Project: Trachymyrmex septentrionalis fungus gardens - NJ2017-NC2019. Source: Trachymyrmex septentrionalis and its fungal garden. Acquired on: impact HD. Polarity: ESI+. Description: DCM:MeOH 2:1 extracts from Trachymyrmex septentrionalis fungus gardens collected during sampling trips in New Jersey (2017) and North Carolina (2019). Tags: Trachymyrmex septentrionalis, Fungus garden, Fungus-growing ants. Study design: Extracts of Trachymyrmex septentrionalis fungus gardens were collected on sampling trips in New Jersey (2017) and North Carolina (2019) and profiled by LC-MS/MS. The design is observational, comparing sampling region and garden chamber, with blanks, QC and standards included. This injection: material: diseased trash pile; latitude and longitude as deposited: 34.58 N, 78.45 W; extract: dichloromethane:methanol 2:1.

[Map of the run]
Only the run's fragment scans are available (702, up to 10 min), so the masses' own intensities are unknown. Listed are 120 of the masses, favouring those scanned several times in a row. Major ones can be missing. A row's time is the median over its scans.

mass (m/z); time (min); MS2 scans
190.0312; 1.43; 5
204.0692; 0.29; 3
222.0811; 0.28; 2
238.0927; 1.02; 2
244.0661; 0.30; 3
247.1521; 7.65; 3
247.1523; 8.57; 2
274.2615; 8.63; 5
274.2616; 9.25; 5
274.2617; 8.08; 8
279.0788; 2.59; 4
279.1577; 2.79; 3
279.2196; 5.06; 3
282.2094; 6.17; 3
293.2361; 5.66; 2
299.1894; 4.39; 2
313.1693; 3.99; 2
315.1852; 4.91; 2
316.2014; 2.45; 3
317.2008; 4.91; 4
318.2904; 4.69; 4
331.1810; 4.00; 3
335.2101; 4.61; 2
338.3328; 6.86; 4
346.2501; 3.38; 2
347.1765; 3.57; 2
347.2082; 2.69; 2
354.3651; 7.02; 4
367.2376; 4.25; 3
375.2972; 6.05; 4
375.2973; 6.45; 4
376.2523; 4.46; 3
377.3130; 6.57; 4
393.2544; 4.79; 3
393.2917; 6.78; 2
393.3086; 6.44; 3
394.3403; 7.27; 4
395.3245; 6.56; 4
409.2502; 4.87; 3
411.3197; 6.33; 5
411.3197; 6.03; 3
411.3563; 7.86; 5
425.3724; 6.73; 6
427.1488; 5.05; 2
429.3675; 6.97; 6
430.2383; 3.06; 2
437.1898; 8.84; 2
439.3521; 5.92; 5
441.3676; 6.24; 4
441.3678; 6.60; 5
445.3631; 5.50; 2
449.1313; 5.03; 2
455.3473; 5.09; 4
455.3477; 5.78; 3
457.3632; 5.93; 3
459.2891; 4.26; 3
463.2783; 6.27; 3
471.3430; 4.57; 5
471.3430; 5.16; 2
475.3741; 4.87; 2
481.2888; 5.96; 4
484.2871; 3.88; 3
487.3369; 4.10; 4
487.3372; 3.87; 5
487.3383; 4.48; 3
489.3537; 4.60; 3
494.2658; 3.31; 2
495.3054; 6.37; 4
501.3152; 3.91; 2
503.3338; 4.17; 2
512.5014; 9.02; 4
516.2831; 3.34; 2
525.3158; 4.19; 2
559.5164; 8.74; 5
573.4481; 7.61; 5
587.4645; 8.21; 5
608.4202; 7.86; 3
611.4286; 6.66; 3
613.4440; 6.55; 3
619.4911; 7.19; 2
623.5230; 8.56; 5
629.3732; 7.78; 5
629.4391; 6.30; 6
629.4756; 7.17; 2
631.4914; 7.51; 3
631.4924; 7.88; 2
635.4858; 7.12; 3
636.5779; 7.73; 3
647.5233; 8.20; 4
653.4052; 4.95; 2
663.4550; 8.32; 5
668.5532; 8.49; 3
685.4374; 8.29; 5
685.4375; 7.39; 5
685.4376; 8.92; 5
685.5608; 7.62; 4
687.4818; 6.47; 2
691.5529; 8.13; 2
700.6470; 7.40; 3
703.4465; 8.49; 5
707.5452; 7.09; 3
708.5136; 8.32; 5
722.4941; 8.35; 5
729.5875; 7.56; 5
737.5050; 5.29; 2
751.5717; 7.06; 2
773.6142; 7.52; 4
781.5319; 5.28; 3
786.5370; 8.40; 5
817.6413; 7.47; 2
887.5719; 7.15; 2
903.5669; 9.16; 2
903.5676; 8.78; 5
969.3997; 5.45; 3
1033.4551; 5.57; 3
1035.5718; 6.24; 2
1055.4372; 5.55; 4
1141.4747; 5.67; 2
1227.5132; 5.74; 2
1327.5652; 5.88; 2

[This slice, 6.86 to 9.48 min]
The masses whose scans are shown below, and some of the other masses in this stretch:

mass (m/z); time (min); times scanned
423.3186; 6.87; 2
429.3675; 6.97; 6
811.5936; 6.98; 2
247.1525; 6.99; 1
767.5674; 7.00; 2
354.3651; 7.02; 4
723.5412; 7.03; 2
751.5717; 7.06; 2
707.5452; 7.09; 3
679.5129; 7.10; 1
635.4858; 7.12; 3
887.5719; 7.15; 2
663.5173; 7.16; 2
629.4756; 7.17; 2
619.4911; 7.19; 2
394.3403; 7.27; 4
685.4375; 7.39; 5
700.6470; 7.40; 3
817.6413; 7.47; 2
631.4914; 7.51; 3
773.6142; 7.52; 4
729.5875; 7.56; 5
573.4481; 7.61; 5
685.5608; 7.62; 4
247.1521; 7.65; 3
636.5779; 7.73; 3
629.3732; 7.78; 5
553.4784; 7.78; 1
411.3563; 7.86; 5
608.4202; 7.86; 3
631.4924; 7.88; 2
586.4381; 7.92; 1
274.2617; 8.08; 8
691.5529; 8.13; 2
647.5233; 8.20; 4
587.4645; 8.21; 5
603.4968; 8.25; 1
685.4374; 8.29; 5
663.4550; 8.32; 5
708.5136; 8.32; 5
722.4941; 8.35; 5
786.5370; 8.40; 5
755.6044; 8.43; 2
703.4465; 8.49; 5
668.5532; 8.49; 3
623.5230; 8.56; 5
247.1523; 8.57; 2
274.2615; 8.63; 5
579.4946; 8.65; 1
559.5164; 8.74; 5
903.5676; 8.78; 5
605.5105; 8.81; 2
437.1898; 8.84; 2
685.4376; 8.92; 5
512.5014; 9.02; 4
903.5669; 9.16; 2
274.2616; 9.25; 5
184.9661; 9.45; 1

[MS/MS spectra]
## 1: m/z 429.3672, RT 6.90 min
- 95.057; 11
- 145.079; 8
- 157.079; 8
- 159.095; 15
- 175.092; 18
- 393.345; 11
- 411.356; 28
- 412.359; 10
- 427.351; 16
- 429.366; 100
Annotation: Precursor loses H2O to 411.356, 2 H2O to 393.345.

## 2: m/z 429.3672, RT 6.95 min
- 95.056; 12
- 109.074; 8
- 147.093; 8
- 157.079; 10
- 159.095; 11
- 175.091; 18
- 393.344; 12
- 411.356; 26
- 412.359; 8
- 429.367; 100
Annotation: Precursor loses H2O to 411.356, 2 H2O to 393.344.

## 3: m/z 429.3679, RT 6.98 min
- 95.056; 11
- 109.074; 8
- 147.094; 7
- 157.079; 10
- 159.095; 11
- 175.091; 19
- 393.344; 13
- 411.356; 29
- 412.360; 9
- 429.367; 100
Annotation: Precursor loses H2O to 411.356.

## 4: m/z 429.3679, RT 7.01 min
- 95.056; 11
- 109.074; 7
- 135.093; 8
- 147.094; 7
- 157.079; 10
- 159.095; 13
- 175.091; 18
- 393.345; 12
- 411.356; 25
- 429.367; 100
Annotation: Precursor loses H2O to 411.356, 2 H2O to 393.345.

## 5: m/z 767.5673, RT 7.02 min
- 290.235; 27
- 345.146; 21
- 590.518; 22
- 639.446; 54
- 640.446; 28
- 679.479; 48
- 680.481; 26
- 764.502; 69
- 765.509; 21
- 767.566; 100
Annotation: Not annotated.

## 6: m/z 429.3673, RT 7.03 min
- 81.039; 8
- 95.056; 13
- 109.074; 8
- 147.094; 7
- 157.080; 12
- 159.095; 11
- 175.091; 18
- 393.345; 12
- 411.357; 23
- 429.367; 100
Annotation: Precursor loses H2O to 411.357, 2 H2O to 393.345.

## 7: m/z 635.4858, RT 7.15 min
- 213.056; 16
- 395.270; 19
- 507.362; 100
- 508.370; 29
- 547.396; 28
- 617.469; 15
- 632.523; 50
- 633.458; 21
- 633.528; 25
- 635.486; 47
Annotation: Unassigned.

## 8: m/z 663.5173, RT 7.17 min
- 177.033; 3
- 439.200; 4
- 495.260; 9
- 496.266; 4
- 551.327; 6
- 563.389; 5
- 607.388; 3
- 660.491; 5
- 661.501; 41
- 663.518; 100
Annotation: Ranked ion formulas (unconfirmed): C35H71N2O9+ 0.09.

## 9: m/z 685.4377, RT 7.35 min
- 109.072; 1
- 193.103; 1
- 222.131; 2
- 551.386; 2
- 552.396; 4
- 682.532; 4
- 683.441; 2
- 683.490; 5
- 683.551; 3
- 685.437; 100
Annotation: Ion formula C42H63NaO4P+; adduct and structure open. Another ion of the same compound would help confirm this.

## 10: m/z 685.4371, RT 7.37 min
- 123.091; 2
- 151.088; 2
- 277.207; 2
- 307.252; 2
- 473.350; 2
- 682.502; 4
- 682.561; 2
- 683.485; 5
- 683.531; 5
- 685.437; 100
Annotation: Ion formula C42H63NaO4P+; adduct and structure open. Another ion of the same compound would help confirm this.

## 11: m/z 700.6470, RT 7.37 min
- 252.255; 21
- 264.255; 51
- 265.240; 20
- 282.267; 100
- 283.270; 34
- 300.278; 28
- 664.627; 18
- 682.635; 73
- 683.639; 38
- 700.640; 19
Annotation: Best ion formula, uncertain: C42H86NO6+. A better scan would help confirm this.

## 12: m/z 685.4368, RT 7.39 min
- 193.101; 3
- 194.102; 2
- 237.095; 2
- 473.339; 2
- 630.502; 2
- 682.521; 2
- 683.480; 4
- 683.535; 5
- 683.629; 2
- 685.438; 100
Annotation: Ion formula C42H63NaO4P+; adduct and structure open. Another ion of the same compound would help confirm this.

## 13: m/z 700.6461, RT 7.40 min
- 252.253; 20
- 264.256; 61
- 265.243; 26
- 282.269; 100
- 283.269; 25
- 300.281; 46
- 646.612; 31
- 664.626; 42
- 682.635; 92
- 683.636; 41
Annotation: Best ion formula, uncertain: C42H86NO6+. A better scan would help confirm this.

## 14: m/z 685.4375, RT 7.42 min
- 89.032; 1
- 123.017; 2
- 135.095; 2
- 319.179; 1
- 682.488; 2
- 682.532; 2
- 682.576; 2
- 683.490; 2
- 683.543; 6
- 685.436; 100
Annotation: Ion formula C42H63NaO4P+; adduct and structure open. Another ion of the same compound would help confirm this.

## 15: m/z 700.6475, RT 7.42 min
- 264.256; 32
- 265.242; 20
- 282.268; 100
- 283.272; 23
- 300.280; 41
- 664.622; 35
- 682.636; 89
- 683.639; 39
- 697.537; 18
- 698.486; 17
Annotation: Best ion formula, uncertain: C42H86NO6+. A better scan would help confirm this.

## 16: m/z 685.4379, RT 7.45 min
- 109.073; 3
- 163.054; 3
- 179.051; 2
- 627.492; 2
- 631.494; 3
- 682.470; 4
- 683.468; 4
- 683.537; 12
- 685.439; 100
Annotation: Best ion formula, uncertain: C42H63NaO4P+. Another ion of the same compound would help confirm this.

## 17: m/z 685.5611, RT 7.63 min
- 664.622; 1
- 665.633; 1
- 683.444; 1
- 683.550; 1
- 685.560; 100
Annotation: Reads as inorganic or metal-containing ion. (p = 0.65)

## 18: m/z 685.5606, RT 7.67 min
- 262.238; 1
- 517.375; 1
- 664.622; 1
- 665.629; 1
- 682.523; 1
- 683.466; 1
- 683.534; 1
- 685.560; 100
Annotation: Reads as inorganic or metal-containing ion. (p = 0.65)

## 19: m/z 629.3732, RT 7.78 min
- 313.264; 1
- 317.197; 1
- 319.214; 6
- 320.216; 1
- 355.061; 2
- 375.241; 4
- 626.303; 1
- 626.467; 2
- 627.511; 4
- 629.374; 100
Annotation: Best ion formula, uncertain: C38H55NaO4P+. Another ion of the same compound would help confirm this.

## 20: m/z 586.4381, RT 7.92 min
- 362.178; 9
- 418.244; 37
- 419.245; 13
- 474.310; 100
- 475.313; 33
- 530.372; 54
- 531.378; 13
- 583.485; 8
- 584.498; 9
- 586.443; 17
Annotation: Best ion formula, uncertain: C36H61NO3P+. A better scan would help confirm this.

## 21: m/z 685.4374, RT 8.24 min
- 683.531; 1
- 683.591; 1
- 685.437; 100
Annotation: Ion formula C42H63NaO4P+; adduct and structure open. Another ion of the same compound would help confirm this.

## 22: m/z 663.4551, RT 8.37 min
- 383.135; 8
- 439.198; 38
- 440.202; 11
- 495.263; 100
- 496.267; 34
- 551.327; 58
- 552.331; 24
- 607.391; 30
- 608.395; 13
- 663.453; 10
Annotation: Tris(2,4-di-tert-butylphenyl)phosphate, C42H63O4P, [M+H]+, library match (level 2). SMILES CC(C)(C)c1ccc(OP(=O)(Oc2ccc(C(C)(C)C)cc2C(C)(C)C)Oc2ccc(C(C)(C)C)cc2C(C)(C)C)c(C(C)(C)C)c1 No standard was run, so an isomer is possible.
Peak formulas, by exact mass: 551.327 C34H48O4P+ | 607.391 C38H56O4P+ (loss of C4H8) | 663.453 C42H64O4P+ precursor

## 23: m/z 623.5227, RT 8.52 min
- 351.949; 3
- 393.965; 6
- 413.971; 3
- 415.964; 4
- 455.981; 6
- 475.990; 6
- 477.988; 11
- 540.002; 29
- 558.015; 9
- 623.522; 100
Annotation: Reads as inorganic or metal-containing ion. A better scan would help confirm this. (p = 0.78)

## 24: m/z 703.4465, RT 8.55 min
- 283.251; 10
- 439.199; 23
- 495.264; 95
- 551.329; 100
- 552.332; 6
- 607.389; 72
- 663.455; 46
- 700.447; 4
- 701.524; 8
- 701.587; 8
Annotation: Best ion formula, uncertain: C42H65NaO5P+. (p = 0.87).
Peak formulas, by exact mass: 495.264 C28H41NaO4P+ | 551.329 C34H48O4P+ | 663.455 C42H64O4P+ (loss of HNaO)

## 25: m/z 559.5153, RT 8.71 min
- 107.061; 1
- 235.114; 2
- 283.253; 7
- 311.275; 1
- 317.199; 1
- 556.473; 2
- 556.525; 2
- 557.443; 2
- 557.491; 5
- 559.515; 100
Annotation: Reads as inorganic or metal-containing ion. A better scan would help confirm this. (p = 0.78)

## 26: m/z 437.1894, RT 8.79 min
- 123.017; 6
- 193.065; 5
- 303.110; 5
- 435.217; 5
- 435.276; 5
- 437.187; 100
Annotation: Best ion formula, uncertain: C25H29N2O3S+. A better scan would help confirm this.

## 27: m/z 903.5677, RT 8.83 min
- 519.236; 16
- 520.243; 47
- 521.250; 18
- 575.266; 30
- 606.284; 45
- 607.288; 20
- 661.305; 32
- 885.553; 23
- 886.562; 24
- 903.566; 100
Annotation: Ion C55H75N4O7+, likely [M+H]+ of C55H74N4O7; structure open. A better scan would help confirm this. (p = 0.81).
Peak formulas, by exact mass: 519.236 C29H33N3O6+• | 520.243 C29H34N3O6+ | 575.266 C35H35N4O4+ | 606.284 C38H40NO6+ | 661.305 C41H43NO7+• | 885.553 C55H73N4O6+ (loss of H2O) | 886.562 C55H74N4O6+•

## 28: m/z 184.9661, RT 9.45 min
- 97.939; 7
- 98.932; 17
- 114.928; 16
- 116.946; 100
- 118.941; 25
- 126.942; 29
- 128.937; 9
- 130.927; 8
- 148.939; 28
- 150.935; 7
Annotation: Reads as inorganic or metal-containing ion. (p = 0.80)

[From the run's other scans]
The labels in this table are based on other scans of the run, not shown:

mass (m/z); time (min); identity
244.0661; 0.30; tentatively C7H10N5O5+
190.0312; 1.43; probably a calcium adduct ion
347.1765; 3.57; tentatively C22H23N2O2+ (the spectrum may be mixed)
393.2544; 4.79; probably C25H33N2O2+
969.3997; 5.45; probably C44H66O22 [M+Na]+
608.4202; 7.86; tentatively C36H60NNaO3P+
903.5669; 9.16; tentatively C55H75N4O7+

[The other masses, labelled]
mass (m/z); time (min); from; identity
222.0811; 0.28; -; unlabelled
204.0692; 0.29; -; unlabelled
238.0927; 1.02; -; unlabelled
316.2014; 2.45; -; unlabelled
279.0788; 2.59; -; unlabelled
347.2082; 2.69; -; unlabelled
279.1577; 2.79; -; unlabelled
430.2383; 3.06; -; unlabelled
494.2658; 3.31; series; likely a PEG-type polymer or detergent, one of a series with steps of C2H4O
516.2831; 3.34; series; likely a PEG-type polymer or detergent, one of a series with steps of C2H4O
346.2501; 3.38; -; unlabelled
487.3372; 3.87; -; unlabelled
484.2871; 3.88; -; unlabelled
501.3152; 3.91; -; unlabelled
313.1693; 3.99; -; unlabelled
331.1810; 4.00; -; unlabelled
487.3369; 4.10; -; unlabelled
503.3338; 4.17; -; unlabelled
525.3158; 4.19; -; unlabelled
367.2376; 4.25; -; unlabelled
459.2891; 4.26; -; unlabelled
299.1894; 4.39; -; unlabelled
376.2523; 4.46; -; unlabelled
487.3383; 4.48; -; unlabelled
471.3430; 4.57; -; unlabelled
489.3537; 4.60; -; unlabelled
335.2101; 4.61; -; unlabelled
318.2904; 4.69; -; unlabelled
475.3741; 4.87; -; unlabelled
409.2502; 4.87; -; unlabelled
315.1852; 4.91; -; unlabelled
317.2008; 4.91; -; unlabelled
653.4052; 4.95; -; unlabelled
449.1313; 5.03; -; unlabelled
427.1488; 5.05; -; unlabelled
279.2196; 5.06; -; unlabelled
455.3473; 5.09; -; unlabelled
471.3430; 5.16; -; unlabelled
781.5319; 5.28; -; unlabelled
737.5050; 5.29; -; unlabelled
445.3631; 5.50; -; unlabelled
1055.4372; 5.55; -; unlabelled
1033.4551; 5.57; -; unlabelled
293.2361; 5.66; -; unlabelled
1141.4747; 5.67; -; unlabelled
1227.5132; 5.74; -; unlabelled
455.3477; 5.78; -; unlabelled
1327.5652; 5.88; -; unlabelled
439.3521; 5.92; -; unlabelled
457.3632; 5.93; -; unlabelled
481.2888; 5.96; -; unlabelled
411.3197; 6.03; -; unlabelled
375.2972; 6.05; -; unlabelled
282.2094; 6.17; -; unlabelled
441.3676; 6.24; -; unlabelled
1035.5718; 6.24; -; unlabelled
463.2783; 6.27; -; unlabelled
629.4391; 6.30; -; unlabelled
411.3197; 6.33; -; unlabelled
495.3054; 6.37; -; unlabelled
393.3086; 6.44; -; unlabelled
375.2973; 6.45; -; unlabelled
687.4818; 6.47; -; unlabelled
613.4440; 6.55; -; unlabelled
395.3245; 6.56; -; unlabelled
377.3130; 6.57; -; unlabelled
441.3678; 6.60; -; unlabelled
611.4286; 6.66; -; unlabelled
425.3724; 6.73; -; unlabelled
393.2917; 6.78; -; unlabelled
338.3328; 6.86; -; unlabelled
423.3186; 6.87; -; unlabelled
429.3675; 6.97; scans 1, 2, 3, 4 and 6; unlabelled
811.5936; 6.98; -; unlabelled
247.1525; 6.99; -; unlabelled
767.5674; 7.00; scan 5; unlabelled
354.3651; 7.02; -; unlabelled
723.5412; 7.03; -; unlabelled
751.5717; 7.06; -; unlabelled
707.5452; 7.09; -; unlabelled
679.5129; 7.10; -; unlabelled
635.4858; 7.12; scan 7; unlabelled
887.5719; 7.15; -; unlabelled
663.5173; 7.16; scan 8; unlabelled
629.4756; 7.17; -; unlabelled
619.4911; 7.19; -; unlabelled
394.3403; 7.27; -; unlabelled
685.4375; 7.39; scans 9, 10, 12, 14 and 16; probably C42H63NaO4P+
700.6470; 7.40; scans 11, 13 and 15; tentatively C42H86NO6+
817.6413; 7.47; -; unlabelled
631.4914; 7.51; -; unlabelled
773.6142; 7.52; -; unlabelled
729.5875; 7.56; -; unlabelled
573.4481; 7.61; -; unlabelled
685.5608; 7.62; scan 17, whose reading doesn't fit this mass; unlabelled
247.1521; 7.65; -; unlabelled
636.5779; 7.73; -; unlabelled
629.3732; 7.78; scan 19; tentatively C38H55NaO4P+
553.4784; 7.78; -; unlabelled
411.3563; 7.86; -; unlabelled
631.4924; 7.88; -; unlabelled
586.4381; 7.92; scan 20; tentatively C36H61NO3P+
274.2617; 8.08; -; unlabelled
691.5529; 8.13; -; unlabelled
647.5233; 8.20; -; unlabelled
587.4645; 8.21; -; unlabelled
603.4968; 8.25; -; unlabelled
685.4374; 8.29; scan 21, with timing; probably [M+Na]+ of the molecule that gives 663.4550 (putatively Tris(2,4-di-tert-butylphenyl)phosphate), usually a lab contaminant
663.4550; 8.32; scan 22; putatively Tris(2,4-di-tert-butylphenyl)phosphate, C42H63O4P [M+H]+, usually a lab contaminant
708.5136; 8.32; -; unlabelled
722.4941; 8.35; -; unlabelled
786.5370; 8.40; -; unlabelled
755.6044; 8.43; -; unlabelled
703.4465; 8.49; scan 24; tentatively C42H65NaO5P+
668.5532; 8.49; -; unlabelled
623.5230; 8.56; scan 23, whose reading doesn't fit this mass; unlabelled
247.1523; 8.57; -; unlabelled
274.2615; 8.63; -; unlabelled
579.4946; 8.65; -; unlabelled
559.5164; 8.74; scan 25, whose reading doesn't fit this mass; unlabelled
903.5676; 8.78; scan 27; probably C55H74N4O7 [M+H]+
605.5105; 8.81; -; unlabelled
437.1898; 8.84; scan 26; tentatively C25H29N2O3S+
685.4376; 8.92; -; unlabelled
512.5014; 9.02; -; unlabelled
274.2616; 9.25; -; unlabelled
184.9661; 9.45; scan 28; probably an inorganic or metal-containing ion

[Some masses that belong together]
- At 8.32 min, 2 masses probably come from one molecule, putatively Tris(2,4-di-tert-butylphenyl)phosphate (C42H63O4P), usually a lab contaminant: 663.4550 [M+H]+ and 685.4374 [M+Na]+.